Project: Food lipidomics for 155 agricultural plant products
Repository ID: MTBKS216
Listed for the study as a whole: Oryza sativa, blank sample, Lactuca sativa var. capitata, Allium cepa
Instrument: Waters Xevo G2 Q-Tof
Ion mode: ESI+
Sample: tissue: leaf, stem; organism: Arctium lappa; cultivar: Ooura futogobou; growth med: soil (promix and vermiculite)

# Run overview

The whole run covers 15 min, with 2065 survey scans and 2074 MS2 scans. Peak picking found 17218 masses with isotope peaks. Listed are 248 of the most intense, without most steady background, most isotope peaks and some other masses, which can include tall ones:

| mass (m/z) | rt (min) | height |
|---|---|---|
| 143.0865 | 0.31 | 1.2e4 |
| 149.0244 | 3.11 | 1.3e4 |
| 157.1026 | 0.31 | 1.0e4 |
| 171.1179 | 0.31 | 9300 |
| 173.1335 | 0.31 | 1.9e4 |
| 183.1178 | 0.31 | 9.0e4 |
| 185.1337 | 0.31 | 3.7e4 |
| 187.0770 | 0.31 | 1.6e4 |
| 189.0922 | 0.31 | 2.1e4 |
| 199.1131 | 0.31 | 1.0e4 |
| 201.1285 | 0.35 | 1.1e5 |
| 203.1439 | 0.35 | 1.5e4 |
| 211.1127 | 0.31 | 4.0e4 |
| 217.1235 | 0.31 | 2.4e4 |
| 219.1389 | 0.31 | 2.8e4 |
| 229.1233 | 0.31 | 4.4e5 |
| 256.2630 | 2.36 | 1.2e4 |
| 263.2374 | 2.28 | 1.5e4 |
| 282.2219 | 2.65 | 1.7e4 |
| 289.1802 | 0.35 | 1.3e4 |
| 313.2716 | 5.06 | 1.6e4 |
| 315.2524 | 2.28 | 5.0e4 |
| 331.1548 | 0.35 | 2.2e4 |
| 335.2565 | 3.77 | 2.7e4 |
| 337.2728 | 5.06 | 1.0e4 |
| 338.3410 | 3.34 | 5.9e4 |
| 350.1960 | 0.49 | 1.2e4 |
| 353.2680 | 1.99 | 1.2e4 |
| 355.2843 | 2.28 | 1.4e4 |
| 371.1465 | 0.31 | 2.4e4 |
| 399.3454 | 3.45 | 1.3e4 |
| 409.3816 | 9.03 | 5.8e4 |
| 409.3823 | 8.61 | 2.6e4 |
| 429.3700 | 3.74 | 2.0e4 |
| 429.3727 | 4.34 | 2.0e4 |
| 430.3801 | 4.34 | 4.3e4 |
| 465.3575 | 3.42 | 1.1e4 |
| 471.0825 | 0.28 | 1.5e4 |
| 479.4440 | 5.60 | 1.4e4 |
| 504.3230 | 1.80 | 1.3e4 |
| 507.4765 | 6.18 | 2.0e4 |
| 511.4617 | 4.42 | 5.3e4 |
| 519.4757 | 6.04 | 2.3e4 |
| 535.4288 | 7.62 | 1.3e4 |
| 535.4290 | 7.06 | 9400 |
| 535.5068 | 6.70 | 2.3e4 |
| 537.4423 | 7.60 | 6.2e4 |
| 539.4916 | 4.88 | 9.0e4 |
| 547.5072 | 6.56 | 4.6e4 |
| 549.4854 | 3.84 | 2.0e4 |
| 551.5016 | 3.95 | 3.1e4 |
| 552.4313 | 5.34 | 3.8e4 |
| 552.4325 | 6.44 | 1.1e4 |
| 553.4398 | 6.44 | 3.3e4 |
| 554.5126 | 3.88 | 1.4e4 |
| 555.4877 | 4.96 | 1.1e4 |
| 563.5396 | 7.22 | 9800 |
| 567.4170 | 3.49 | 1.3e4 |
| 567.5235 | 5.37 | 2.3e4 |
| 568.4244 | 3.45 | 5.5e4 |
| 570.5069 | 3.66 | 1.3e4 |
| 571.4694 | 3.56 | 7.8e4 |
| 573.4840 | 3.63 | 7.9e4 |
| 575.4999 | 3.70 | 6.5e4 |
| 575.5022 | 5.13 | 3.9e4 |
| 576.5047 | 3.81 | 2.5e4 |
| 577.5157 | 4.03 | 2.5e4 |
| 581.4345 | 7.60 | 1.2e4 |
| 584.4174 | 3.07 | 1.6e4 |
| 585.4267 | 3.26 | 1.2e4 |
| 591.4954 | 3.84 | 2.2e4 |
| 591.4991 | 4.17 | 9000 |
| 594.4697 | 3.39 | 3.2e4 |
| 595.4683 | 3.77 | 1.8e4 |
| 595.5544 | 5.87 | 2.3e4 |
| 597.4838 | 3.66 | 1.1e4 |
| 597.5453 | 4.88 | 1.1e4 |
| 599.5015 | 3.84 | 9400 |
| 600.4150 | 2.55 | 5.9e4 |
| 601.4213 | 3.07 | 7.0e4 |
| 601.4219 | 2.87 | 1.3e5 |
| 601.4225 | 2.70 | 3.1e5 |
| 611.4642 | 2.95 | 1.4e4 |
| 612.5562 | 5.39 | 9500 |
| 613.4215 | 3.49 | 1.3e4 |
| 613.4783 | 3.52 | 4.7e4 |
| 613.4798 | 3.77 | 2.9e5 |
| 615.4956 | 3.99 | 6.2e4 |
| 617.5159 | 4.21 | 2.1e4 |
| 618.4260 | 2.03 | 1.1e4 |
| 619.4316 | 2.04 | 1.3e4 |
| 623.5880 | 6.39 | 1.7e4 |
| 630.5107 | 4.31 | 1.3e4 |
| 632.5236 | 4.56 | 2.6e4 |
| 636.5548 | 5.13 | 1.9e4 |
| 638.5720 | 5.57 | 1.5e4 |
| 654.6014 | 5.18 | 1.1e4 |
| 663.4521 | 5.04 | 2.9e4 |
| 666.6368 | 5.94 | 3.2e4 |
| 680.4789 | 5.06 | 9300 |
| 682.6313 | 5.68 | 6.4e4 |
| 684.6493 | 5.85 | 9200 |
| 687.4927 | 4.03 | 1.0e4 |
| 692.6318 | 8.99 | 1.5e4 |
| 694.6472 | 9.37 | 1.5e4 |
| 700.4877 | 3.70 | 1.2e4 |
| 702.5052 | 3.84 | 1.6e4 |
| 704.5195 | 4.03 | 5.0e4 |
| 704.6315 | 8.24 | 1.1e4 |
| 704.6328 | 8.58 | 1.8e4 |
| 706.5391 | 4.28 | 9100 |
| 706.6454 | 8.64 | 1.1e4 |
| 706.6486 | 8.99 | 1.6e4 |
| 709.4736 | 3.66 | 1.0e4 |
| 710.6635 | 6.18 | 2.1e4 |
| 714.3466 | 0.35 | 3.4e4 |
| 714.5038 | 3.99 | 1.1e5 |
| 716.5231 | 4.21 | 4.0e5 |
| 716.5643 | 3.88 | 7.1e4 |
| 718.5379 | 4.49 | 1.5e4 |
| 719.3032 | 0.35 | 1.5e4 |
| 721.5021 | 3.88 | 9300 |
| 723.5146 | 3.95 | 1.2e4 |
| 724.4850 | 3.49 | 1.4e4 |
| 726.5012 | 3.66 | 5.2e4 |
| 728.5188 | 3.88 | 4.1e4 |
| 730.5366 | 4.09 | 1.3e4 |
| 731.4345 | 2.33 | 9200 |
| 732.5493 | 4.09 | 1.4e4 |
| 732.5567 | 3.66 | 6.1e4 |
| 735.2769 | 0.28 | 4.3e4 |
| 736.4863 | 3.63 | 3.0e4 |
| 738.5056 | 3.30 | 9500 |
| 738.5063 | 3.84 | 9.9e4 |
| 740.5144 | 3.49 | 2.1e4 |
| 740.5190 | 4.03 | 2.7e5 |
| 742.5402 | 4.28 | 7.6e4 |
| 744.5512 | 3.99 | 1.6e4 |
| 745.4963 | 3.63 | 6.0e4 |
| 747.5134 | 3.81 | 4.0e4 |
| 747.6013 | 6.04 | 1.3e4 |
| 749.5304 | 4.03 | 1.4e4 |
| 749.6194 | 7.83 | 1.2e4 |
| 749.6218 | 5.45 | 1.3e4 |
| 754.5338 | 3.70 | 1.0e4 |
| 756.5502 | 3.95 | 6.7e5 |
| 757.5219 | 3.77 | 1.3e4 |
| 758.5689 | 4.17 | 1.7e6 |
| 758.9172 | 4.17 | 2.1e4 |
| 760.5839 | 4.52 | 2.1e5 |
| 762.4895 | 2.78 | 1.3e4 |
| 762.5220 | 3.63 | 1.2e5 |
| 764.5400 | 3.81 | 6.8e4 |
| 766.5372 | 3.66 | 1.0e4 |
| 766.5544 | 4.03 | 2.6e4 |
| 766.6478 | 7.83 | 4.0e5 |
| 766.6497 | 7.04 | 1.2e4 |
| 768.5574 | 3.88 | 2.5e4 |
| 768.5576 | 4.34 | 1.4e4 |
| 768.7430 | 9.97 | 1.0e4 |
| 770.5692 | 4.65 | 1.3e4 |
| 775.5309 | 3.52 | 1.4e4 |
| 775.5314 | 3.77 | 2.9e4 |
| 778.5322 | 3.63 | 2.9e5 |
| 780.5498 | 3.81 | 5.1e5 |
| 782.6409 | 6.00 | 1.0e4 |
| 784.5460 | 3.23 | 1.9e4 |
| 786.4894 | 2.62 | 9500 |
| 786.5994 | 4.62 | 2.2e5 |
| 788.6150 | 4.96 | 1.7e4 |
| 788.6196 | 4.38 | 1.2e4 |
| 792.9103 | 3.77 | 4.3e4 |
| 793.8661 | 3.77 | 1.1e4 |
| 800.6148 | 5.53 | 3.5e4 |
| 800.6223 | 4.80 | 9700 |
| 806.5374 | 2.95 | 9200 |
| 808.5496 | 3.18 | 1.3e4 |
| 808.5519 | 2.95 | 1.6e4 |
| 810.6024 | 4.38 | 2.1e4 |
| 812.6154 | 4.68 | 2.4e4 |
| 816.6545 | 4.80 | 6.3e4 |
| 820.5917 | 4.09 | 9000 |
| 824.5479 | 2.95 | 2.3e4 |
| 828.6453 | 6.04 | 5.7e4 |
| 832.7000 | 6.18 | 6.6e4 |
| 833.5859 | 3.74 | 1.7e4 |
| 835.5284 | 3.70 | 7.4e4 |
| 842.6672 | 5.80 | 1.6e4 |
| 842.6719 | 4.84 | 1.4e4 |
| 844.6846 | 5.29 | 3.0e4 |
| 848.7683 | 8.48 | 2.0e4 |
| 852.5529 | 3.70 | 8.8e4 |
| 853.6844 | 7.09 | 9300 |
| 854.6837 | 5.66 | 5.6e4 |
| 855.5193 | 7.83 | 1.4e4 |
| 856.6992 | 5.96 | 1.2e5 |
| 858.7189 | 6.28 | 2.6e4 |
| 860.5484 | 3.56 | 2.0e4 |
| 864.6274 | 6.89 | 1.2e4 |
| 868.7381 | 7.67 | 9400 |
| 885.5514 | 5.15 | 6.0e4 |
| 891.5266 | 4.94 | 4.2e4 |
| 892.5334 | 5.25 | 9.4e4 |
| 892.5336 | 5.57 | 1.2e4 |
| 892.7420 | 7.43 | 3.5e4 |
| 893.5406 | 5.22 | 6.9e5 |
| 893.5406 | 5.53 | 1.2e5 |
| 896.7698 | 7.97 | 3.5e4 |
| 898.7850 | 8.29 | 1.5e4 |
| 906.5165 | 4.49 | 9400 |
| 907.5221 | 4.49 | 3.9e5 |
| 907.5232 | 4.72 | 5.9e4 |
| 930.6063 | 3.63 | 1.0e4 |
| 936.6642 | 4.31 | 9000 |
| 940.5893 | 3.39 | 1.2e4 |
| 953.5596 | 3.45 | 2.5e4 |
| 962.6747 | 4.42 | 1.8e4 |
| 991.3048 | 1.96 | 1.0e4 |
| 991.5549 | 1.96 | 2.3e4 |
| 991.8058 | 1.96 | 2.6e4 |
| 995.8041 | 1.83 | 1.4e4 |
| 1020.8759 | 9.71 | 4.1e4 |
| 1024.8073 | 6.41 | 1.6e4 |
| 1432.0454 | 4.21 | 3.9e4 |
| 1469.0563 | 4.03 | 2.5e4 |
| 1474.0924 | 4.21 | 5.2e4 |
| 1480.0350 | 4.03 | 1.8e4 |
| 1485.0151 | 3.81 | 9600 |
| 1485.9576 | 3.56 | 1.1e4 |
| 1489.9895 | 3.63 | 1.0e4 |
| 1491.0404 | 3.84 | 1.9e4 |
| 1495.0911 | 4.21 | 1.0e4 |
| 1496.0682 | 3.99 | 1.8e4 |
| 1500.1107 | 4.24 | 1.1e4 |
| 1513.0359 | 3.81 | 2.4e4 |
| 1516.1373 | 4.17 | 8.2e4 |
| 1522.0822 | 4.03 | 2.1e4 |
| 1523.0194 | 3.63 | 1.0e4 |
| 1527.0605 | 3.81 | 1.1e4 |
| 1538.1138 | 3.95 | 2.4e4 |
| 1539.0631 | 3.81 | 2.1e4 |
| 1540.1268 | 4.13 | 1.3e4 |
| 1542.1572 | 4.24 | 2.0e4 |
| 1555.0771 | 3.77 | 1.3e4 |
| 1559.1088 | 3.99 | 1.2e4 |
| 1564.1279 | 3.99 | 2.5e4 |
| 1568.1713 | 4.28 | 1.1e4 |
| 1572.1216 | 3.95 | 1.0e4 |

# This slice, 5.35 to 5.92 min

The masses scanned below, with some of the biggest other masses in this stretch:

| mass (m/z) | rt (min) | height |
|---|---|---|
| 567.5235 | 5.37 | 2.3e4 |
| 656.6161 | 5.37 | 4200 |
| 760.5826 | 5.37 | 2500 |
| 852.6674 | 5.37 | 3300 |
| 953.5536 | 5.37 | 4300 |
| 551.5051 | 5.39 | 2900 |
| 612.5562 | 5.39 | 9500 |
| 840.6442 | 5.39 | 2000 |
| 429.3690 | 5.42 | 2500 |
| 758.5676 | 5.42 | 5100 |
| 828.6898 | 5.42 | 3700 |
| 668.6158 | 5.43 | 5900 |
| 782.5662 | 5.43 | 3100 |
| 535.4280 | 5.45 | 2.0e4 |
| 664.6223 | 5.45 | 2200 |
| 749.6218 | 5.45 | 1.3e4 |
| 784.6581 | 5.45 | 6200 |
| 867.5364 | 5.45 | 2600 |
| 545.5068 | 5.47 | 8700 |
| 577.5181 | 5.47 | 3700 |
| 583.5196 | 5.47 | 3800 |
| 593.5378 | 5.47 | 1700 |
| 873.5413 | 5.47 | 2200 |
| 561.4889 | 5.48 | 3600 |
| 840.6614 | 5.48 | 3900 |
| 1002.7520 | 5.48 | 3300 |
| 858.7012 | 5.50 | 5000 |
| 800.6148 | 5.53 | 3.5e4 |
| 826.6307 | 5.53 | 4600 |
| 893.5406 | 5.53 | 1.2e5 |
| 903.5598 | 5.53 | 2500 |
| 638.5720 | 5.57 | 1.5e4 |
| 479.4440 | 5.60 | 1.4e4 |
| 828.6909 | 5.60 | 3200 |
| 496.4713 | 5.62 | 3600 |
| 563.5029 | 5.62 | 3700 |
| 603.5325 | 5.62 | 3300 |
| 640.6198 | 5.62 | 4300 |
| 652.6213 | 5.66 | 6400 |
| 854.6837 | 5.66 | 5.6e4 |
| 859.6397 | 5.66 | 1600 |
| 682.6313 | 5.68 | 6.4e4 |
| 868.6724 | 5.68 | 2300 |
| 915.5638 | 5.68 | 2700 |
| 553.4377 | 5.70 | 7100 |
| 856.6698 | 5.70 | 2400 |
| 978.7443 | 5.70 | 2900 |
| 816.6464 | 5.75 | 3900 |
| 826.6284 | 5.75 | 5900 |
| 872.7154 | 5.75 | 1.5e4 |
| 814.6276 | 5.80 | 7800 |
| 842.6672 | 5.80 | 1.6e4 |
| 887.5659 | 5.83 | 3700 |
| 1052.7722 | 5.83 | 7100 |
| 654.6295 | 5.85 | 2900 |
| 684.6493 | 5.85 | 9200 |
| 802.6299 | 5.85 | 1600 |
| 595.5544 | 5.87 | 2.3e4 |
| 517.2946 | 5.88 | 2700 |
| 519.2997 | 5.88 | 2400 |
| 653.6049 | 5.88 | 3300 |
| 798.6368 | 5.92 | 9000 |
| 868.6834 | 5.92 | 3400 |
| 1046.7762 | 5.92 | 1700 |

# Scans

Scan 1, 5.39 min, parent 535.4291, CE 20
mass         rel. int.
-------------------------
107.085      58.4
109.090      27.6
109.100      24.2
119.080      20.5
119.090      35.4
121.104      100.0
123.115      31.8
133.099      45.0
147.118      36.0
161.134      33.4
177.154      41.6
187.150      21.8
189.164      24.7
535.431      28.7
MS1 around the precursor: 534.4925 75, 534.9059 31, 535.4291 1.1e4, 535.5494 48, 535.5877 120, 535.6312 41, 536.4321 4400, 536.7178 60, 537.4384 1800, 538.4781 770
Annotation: Ion formula probably C40H55+. This scan alone may not settle the call. Some main peaks are unassigned, so the spectrum may be mixed.

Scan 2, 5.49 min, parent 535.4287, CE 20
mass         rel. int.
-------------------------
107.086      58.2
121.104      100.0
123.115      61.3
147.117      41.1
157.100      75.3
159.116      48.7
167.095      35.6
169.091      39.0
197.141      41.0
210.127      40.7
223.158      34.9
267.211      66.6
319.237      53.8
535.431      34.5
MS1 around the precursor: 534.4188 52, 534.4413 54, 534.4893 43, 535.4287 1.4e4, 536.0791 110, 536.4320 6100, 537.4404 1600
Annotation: Ion formula probably C40H55+. This scan alone may not settle the call. Some main peaks are unassigned, so the spectrum may be mixed.

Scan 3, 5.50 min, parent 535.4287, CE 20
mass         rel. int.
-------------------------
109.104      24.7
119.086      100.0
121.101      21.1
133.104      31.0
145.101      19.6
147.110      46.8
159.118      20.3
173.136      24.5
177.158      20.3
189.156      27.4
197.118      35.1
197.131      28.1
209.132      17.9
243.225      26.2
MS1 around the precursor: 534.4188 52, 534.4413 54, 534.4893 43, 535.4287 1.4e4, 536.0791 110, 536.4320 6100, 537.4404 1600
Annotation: Ion formula probably C40H55+. This scan alone may not settle the call. Some main peaks are unassigned, so the spectrum may be mixed.

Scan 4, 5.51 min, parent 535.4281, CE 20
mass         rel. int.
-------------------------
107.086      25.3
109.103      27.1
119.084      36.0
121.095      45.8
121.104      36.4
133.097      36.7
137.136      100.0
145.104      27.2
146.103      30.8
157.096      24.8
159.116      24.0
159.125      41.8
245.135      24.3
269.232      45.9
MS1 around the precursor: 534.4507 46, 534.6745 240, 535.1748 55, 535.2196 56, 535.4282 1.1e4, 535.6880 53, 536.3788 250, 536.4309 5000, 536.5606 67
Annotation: Ion formula probably C40H55+. This scan alone may not settle the call. Some main peaks are unassigned, so the spectrum may be mixed.

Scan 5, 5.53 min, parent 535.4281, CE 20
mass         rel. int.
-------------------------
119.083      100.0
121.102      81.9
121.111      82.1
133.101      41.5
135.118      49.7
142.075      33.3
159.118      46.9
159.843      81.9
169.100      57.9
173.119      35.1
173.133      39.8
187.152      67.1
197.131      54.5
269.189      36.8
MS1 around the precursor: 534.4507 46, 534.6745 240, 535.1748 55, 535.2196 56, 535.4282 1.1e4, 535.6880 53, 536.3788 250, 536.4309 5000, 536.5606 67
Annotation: Ion formula probably C40H55+. This scan alone may not settle the call. Some main peaks are unassigned, so the spectrum may be mixed.

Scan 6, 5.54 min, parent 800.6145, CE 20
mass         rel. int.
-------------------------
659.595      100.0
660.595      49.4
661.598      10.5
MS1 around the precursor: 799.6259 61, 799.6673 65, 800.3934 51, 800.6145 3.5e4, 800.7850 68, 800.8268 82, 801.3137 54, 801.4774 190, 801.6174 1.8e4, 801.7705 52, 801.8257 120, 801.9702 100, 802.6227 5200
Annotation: Level 3: PE 40:2 | C45H86NO8P | [M+H]+.
Peaks: 659.595 C43H79O4+ (C2H8NO4P lost); 660.595 C42H78NO4+ (C3H9O4P lost)

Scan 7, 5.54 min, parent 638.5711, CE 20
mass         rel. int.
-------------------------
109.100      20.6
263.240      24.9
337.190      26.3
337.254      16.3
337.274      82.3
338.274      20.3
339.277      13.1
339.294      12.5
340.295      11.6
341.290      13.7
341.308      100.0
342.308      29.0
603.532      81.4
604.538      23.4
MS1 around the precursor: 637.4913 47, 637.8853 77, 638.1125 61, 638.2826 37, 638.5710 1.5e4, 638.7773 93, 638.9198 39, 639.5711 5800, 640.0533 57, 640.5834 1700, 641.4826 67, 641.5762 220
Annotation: Ion formula C39H76NO5+; adduct and structure open. Likely class: Glycerolipids.
Peaks: 109.100 C8H13+; 337.254 C24H33O+; 337.274 C21H37O3+; 339.294 C24H37N+•; 341.308 C24H39N+•; 603.532 C39H71O4+ (H2O + NH3 lost)

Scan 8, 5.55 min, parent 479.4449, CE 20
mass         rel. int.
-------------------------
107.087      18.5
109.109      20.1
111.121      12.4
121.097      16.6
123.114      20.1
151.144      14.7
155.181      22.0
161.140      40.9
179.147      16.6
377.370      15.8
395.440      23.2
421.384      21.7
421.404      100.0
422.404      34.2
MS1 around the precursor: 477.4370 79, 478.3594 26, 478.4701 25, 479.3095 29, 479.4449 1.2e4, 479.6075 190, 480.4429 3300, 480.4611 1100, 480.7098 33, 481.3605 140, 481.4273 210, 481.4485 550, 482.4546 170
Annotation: Ion formula probably C31H59O3+. Some main peaks are unassigned, so the spectrum may be mixed.

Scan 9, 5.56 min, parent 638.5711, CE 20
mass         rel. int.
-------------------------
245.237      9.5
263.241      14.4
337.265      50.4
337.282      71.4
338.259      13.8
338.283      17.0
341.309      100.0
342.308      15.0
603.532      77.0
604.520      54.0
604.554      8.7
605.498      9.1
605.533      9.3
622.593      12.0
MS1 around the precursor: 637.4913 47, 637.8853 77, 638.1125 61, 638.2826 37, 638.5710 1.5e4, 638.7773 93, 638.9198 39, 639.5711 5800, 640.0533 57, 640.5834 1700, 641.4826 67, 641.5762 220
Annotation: Ion formula C39H76NO5+; adduct and structure open. Some main peaks are unassigned, so the spectrum may be mixed.

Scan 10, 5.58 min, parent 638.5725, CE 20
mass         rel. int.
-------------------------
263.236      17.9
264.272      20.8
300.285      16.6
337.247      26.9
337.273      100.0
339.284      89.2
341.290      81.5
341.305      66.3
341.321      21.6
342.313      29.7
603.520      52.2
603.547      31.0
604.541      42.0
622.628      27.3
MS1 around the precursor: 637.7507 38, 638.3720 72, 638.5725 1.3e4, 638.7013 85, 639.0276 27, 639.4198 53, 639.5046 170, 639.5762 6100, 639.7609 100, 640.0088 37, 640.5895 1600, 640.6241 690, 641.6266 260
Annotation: Ion formula probably C39H76NO5+. Likely class: Glycerolipids.
Peaks: 263.236 C18H31O+; 337.273 C21H37O3+; 341.305 C21H41O3+; 341.321 C25H41+; 604.541 C39H72O4+•

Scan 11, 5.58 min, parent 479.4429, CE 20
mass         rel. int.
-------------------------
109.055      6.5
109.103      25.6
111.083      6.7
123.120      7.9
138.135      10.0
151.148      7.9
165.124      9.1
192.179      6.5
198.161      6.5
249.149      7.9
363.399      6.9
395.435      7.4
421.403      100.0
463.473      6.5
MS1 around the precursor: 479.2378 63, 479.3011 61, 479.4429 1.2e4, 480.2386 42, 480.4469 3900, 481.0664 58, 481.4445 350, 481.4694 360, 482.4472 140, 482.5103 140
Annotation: Candidate ion formulas, none certain: C31H59O3+ 0.32. Fragments with one fitting formula: 151.148 C11H19+.

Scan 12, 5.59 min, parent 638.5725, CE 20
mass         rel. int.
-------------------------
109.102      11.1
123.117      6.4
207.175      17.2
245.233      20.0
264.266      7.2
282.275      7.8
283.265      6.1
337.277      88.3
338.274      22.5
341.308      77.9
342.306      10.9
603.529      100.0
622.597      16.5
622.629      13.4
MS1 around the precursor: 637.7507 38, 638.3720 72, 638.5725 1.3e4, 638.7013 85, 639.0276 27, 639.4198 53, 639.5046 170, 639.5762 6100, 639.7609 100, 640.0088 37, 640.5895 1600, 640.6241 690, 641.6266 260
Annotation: Ion formula C39H76NO5+; adduct and structure open. Likely class: Glycerolipids. This scan alone may not settle the call.
Peaks: 109.102 C8H13+; 123.117 C9H15+; 207.175 C14H23O+; 283.265 C18H35O2+; 337.277 C24H35N+•; 341.308 C24H39N+•

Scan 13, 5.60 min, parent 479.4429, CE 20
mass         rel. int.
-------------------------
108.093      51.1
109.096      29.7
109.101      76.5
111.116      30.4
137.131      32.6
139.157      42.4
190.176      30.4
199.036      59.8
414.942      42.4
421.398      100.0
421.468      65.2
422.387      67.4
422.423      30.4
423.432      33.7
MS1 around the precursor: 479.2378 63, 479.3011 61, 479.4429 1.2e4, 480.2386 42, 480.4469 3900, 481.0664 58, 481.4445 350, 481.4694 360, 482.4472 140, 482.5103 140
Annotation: Fragments with one fitting formula: 111.116 C8H15+, 109.101 C8H13+.

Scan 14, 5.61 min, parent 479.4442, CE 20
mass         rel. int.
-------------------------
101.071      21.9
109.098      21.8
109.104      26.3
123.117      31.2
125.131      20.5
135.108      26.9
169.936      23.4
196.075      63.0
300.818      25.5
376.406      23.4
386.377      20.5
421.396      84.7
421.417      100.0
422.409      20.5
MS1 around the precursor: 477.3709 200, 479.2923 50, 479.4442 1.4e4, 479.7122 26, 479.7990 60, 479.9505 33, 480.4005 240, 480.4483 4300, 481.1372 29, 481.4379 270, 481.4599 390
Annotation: Fragments with one fitting formula: 123.117 C9H15+, 101.071 C4H9N2O+.

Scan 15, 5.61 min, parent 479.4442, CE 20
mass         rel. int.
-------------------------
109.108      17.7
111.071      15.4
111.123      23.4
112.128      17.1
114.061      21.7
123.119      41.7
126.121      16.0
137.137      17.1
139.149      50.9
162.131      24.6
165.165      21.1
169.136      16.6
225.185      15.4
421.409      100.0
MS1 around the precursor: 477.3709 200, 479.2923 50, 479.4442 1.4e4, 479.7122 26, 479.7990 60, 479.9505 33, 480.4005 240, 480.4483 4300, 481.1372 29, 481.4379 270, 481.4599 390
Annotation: Fragments with one fitting formula: 139.149 C10H19+.

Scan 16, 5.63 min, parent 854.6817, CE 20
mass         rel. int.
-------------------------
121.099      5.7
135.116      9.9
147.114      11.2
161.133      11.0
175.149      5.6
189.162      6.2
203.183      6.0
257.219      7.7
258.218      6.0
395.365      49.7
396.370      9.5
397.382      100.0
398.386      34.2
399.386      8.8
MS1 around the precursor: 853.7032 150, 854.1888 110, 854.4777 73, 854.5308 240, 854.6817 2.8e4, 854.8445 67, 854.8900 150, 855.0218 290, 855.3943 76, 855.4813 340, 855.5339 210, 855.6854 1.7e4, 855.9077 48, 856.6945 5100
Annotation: Likely CCC=CCC=CCC=CCCCCCCCC(=O)OCC1OC(OC2CCC3(C)C(=CCC4C3CCC3(C)C(C(C)CCC(CC)C(C)C)CCC43)C2)C(O)C(O)C1O or a close isomer (C53H88O7, [M+NH4]+). Likely class: Steroids and steroid derivatives.
Peaks: 135.116 C10H15+; 161.133 C12H17+; 175.149 C13H19+; 395.365 C29H47+; 397.382 C29H49+
Structure candidates for C53H88O7 [M+NH4]+, most likely first: 21% CCC=CCC=CCC=CCCCCCCCC(=O)OCC1OC(OC2CCC3(C)C(=CCC4C3CCC3(C)C(C(C)CCC(CC)C(C)C)CCC43)C2)C(O)C(O)C1O; 79% something else

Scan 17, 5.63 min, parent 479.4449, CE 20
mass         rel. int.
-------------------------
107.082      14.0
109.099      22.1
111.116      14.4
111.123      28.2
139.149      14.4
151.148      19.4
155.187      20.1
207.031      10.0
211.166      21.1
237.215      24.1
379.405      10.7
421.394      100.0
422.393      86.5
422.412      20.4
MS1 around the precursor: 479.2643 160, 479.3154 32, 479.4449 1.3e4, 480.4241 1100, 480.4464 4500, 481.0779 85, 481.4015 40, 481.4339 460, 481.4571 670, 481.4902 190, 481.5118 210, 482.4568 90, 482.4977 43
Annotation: Fragments with one fitting formula: 151.148 C11H19+, 139.149 C10H19+, 111.116 C8H15+.

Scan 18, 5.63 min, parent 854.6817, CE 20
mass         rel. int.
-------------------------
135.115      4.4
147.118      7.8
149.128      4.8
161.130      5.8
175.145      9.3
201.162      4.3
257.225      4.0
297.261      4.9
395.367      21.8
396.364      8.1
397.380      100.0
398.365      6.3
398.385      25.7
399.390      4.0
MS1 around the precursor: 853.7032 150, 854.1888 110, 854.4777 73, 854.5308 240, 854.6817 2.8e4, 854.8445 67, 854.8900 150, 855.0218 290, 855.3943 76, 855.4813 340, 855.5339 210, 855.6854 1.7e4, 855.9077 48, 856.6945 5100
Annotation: C53H92NO7+; most likely C53H88O7 as [M+NH4]+. No structure assigned. Likely class: Steroids and steroid derivatives. This scan alone may not settle the call.
Peaks: 395.367 C29H47+; 396.364 C28H46N+; 397.380 C29H49+; 398.365 C24H48NO3+
Structure candidates for C53H88O7 [M+NH4]+, most likely first: 26% CCC=CCC=CCC=CCCCCCCCC(=O)OCC1OC(OC2CCC3(C)C(=CCC4C3CCC3(C)C(C(C)CCC(CC)C(C)C)CCC43)C2)C(O)C(O)C1O; 4% CCCCCCC=CCC=CCCCCCCCC(=O)OCC1OC(OC2CCC3(C)C(=CCC4C3CCC3(C)C(C(C)C=CC(C)C(C)C)CCC43)C2)C(O)C(O)C1O; 70% something else

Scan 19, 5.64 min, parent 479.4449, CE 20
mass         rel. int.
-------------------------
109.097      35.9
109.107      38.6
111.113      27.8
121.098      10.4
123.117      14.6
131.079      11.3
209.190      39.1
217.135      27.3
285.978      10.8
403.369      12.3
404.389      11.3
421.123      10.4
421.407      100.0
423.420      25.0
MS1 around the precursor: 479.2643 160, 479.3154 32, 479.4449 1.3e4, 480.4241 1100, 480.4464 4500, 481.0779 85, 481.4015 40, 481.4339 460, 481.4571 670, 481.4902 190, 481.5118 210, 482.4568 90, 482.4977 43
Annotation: Ion formula probably C31H59O3+. Some main peaks are unassigned, so the spectrum may be mixed.

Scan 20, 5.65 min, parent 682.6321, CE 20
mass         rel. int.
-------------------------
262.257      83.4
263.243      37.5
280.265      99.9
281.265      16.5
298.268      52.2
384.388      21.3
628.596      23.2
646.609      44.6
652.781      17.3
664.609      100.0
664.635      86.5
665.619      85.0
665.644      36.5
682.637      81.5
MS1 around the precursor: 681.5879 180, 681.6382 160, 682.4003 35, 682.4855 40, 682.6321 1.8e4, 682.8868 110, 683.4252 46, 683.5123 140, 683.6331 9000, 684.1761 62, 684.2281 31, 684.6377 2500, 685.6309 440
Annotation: Ion formula C42H84NO5+; adduct and structure open. Some main peaks are unassigned, so the spectrum may be mixed.

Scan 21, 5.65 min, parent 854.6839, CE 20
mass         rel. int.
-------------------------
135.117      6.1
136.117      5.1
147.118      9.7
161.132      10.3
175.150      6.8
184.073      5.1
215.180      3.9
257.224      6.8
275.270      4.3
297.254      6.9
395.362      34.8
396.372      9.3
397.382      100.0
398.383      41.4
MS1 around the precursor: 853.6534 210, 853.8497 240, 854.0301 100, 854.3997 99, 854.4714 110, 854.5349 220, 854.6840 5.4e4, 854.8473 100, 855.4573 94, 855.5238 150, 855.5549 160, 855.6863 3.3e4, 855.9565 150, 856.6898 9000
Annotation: C53H92NO7+; most likely C53H88O7 as [M+NH4]+. No structure assigned. Likely class: Steroids and steroid derivatives. This scan alone may not settle the call.
Peaks: 135.117 C10H15+; 147.118 C11H15+; 161.132 C12H17+; 397.382 C29H49+
Structure candidates for C53H88O7 [M+NH4]+, most likely first: 26% CCC=CCC=CCC=CCCCCCCCC(=O)OCC1OC(OC2CCC3(C)C(=CCC4C3CCC3(C)C(C(C)CCC(CC)C(C)C)CCC43)C2)C(O)C(O)C1O; 4% CCCCCCC=CCC=CCCCCCCCC(=O)OCC1OC(OC2CCC3(C)C(=CCC4C3CCC3(C)C(C(C)C=CC(C)C(C)C)CCC43)C2)C(O)C(O)C1O; 70% something else

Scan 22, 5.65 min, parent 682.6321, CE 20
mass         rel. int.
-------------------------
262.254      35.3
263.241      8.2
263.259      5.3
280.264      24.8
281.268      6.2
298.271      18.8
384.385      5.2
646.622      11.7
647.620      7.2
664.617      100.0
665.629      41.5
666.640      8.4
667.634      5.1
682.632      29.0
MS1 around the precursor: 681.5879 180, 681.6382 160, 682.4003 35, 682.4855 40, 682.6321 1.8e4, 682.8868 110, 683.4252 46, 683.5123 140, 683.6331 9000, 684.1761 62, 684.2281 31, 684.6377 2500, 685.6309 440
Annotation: Ion formula C42H84NO5+; adduct and structure open.

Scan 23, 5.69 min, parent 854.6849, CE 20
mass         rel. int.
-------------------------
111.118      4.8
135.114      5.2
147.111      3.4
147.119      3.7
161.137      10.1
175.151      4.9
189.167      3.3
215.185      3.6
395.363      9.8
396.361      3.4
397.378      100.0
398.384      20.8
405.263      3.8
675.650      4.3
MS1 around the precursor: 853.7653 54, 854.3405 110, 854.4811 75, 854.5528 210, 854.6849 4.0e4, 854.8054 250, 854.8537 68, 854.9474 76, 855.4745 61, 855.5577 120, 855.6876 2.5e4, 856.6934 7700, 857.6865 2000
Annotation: Ion formula C53H92NO7+; adduct and structure open. This scan alone may not settle the call. Some main peaks are unassigned, so the spectrum may be mixed.

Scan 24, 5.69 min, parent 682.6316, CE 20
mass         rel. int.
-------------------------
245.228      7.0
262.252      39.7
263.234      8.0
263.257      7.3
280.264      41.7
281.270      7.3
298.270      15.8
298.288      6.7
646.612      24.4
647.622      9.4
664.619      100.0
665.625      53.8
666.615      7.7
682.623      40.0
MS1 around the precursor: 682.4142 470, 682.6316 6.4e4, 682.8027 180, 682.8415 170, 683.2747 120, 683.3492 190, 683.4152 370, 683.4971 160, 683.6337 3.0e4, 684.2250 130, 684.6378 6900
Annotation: Ion formula C42H84NO5+; adduct and structure open.

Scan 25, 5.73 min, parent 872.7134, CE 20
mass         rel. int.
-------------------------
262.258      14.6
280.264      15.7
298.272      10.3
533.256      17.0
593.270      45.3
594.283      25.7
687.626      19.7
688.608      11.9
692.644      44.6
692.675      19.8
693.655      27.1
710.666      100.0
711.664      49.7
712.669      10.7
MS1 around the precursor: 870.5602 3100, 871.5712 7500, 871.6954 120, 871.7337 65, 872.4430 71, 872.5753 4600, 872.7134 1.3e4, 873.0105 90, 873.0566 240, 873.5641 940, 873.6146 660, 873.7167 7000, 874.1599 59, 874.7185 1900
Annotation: C50H98NO10+; most likely C50H97NO10 as [M+H]+. No structure assigned. Likely class: Sphingolipids.
Peaks: 280.264 C18H34NO+; 688.608 C40H82NO7+ (C10H16O3 lost); 692.644 C48H84O2+•; 692.675 C48H86NO+; 693.655 C48H85O2+; 710.666 C44H88NO5+ (C6H10O5 lost); 711.664 C48H87O3+

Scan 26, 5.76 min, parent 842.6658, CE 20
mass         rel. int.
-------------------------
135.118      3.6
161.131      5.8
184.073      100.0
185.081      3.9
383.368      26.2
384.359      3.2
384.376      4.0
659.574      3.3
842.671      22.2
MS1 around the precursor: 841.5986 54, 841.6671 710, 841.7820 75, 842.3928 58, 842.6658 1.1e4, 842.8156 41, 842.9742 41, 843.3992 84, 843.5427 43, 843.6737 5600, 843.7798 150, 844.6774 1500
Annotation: PC 40:2, C48H92NO8P, [M+H]+; phosphatidylcholine by its class-specific fragments.
Peaks: 184.073 C5H15NO4P+; 383.368 C28H47+; 842.671 C48H93NO8P+ precursor

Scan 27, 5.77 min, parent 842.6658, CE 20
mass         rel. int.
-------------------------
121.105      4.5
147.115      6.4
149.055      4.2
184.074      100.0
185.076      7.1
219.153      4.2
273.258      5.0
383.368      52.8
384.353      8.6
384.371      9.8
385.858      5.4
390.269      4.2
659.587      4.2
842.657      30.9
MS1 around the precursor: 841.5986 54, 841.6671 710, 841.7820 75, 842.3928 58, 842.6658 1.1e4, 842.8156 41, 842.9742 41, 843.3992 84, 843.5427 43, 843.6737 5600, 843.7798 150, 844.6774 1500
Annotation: PC 40:2, C48H92NO8P, [M+H]+; phosphatidylcholine by its class-specific fragments.
Peaks: 184.074 C5H15NO4P+; 273.258 C20H33+; 383.368 C28H47+; 842.657 C48H93NO8P+ precursor

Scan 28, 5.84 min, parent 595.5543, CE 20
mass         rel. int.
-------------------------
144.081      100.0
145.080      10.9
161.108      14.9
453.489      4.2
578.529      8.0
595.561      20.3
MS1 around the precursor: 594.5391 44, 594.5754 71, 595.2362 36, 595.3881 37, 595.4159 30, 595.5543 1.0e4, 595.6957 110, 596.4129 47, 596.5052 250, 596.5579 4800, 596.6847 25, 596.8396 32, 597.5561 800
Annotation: C40H71N2O+; most likely C40H70N2O as [M+H]+. No structure assigned. Likely class: Indoles and derivatives.
Peaks: 144.081 C10H10N+; 161.108 C10H13N2+; 578.529 C40H68NO+ (NH3 lost); 595.561 C40H71N2O+ precursor
Structure candidates for C40H70N2O [M+H]+, most likely first: 15% CCCCCCCCCCCCCCCCCCCCCCCCCCCCCC(=O)NCCc1c[nH]c2ccccc12 (in silico); 85% something else

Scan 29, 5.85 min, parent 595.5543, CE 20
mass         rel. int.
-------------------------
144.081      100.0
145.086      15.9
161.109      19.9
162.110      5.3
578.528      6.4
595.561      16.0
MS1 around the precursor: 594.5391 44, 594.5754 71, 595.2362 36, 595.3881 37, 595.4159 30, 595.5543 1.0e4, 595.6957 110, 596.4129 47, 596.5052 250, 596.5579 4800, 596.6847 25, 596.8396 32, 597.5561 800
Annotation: C40H71N2O+; most likely C40H70N2O as [M+H]+. No structure assigned. Likely class: Indoles and derivatives.
Peaks: 144.081 C10H10N+; 578.528 C40H68NO+ (NH3 lost); 595.561 C40H71N2O+ precursor
Structure candidates for C40H70N2O [M+H]+, most likely first: 15% CCCCCCCCCCCCCCCCCCCCCCCCCCCCCC(=O)NCCc1c[nH]c2ccccc12 (in silico); 85% something else

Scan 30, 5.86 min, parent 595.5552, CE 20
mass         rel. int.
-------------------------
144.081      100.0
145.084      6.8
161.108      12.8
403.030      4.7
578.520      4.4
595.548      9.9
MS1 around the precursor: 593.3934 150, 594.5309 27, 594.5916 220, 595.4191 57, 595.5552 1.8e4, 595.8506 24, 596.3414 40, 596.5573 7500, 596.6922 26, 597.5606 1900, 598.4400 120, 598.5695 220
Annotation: C40H71N2O+; most likely C40H70N2O as [M+H]+. No structure assigned. Likely class: Indoles and derivatives.
Peaks: 144.081 C10H10N+; 161.108 C10H13N2+
Structure candidates for C40H70N2O [M+H]+, most likely first: 15% CCCCCCCCCCCCCCCCCCCCCCCCCCCCCC(=O)NCCc1c[nH]c2ccccc12 (in silico); 85% something else

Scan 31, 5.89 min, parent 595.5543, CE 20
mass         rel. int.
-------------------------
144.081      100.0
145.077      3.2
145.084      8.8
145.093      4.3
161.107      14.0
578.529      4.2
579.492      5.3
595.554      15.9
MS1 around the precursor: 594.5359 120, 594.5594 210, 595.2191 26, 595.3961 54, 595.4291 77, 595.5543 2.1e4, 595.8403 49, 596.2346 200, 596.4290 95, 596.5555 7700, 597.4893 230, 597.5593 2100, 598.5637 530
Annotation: C40H71N2O+; most likely C40H70N2O as [M+H]+. No structure assigned. Likely class: Indoles and derivatives.
Peaks: 144.081 C10H10N+; 161.107 C10H13N2+; 578.529 C40H68NO+ (NH3 lost); 595.554 C40H71N2O+ precursor
Structure candidates for C40H70N2O [M+H]+, most likely first: 15% CCCCCCCCCCCCCCCCCCCCCCCCCCCCCC(=O)NCCc1c[nH]c2ccccc12 (in silico); 85% something else

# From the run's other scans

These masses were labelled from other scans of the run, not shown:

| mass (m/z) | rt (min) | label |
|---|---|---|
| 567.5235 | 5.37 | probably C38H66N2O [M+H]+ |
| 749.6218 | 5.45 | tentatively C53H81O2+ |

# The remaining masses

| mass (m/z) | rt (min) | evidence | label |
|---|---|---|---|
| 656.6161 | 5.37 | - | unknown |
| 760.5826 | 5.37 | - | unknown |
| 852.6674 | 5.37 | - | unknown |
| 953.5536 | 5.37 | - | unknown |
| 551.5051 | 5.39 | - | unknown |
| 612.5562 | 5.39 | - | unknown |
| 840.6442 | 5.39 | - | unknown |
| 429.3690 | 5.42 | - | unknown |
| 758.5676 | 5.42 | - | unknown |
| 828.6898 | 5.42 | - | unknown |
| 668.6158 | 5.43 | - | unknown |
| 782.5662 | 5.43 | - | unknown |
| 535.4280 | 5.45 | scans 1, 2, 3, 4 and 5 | tentatively C40H55+ (the spectrum may be mixed) |
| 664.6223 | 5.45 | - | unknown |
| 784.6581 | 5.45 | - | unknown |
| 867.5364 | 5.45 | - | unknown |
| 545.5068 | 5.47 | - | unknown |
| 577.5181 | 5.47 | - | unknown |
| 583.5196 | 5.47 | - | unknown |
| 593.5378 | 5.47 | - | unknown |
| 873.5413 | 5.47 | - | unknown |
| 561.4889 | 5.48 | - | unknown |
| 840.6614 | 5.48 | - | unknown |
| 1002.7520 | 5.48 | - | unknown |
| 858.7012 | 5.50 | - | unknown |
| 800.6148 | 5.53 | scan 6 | PE 40:2, C45H86NO8P [M+H]+ |
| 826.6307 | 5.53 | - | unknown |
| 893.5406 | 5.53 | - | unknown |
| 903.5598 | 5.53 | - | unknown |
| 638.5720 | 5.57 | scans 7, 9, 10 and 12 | C39H76NO5+ |
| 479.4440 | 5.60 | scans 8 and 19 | tentatively C31H59O3+ (the spectrum may be mixed) |
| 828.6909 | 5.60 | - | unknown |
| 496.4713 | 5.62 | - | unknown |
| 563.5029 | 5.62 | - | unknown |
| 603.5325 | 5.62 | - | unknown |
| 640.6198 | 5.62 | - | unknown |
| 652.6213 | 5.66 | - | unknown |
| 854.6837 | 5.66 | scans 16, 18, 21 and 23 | likely CCC=CCC=CCC=CCCCCCCCC(=O)OCC1OC(OC2CCC3(C)C(=CCC4C3CCC3(C)C(C(C)CCC(CC)C(C)C)CCC43)C2)C(O)C(O)C1O or an isomer, C53H88O7 [M+NH4]+ |
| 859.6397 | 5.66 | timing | probably [M+Na]+ of the molecule that gives 854.6837 (C53H88O7) |
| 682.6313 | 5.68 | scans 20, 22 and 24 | probably C42H84NO5+ (the spectrum may be mixed) |
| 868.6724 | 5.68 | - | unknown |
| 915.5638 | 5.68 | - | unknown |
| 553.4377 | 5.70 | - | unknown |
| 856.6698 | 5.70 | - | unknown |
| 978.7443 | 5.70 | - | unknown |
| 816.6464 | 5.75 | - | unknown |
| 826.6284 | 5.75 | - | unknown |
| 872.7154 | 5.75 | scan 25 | probably C50H97NO10 [M+H]+ |
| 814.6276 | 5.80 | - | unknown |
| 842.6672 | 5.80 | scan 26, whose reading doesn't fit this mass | unknown |
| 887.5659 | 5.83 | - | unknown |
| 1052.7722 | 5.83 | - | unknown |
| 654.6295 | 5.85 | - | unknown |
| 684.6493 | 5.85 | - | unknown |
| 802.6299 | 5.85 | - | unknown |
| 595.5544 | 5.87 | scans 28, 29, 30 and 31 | probably C40H70N2O [M+H]+ |
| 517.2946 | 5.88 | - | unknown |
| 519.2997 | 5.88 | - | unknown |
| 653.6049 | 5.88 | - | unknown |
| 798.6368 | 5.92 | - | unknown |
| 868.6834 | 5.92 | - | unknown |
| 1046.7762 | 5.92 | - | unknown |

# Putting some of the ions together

- At 5.66 min, 2 masses probably come from one molecule, likely CCC=CCC=CCC=CCCCCCCCC(=O)OCC1OC(OC2CCC3(C)C(=CCC4C3CCC3(C)C(C(C)CCC(CC)C(C)C)CCC43)C2)C(O)C(O)C1O or an isomer (C53H88O7): 854.6837 [M+NH4]+ and 859.6397 [M+Na]+.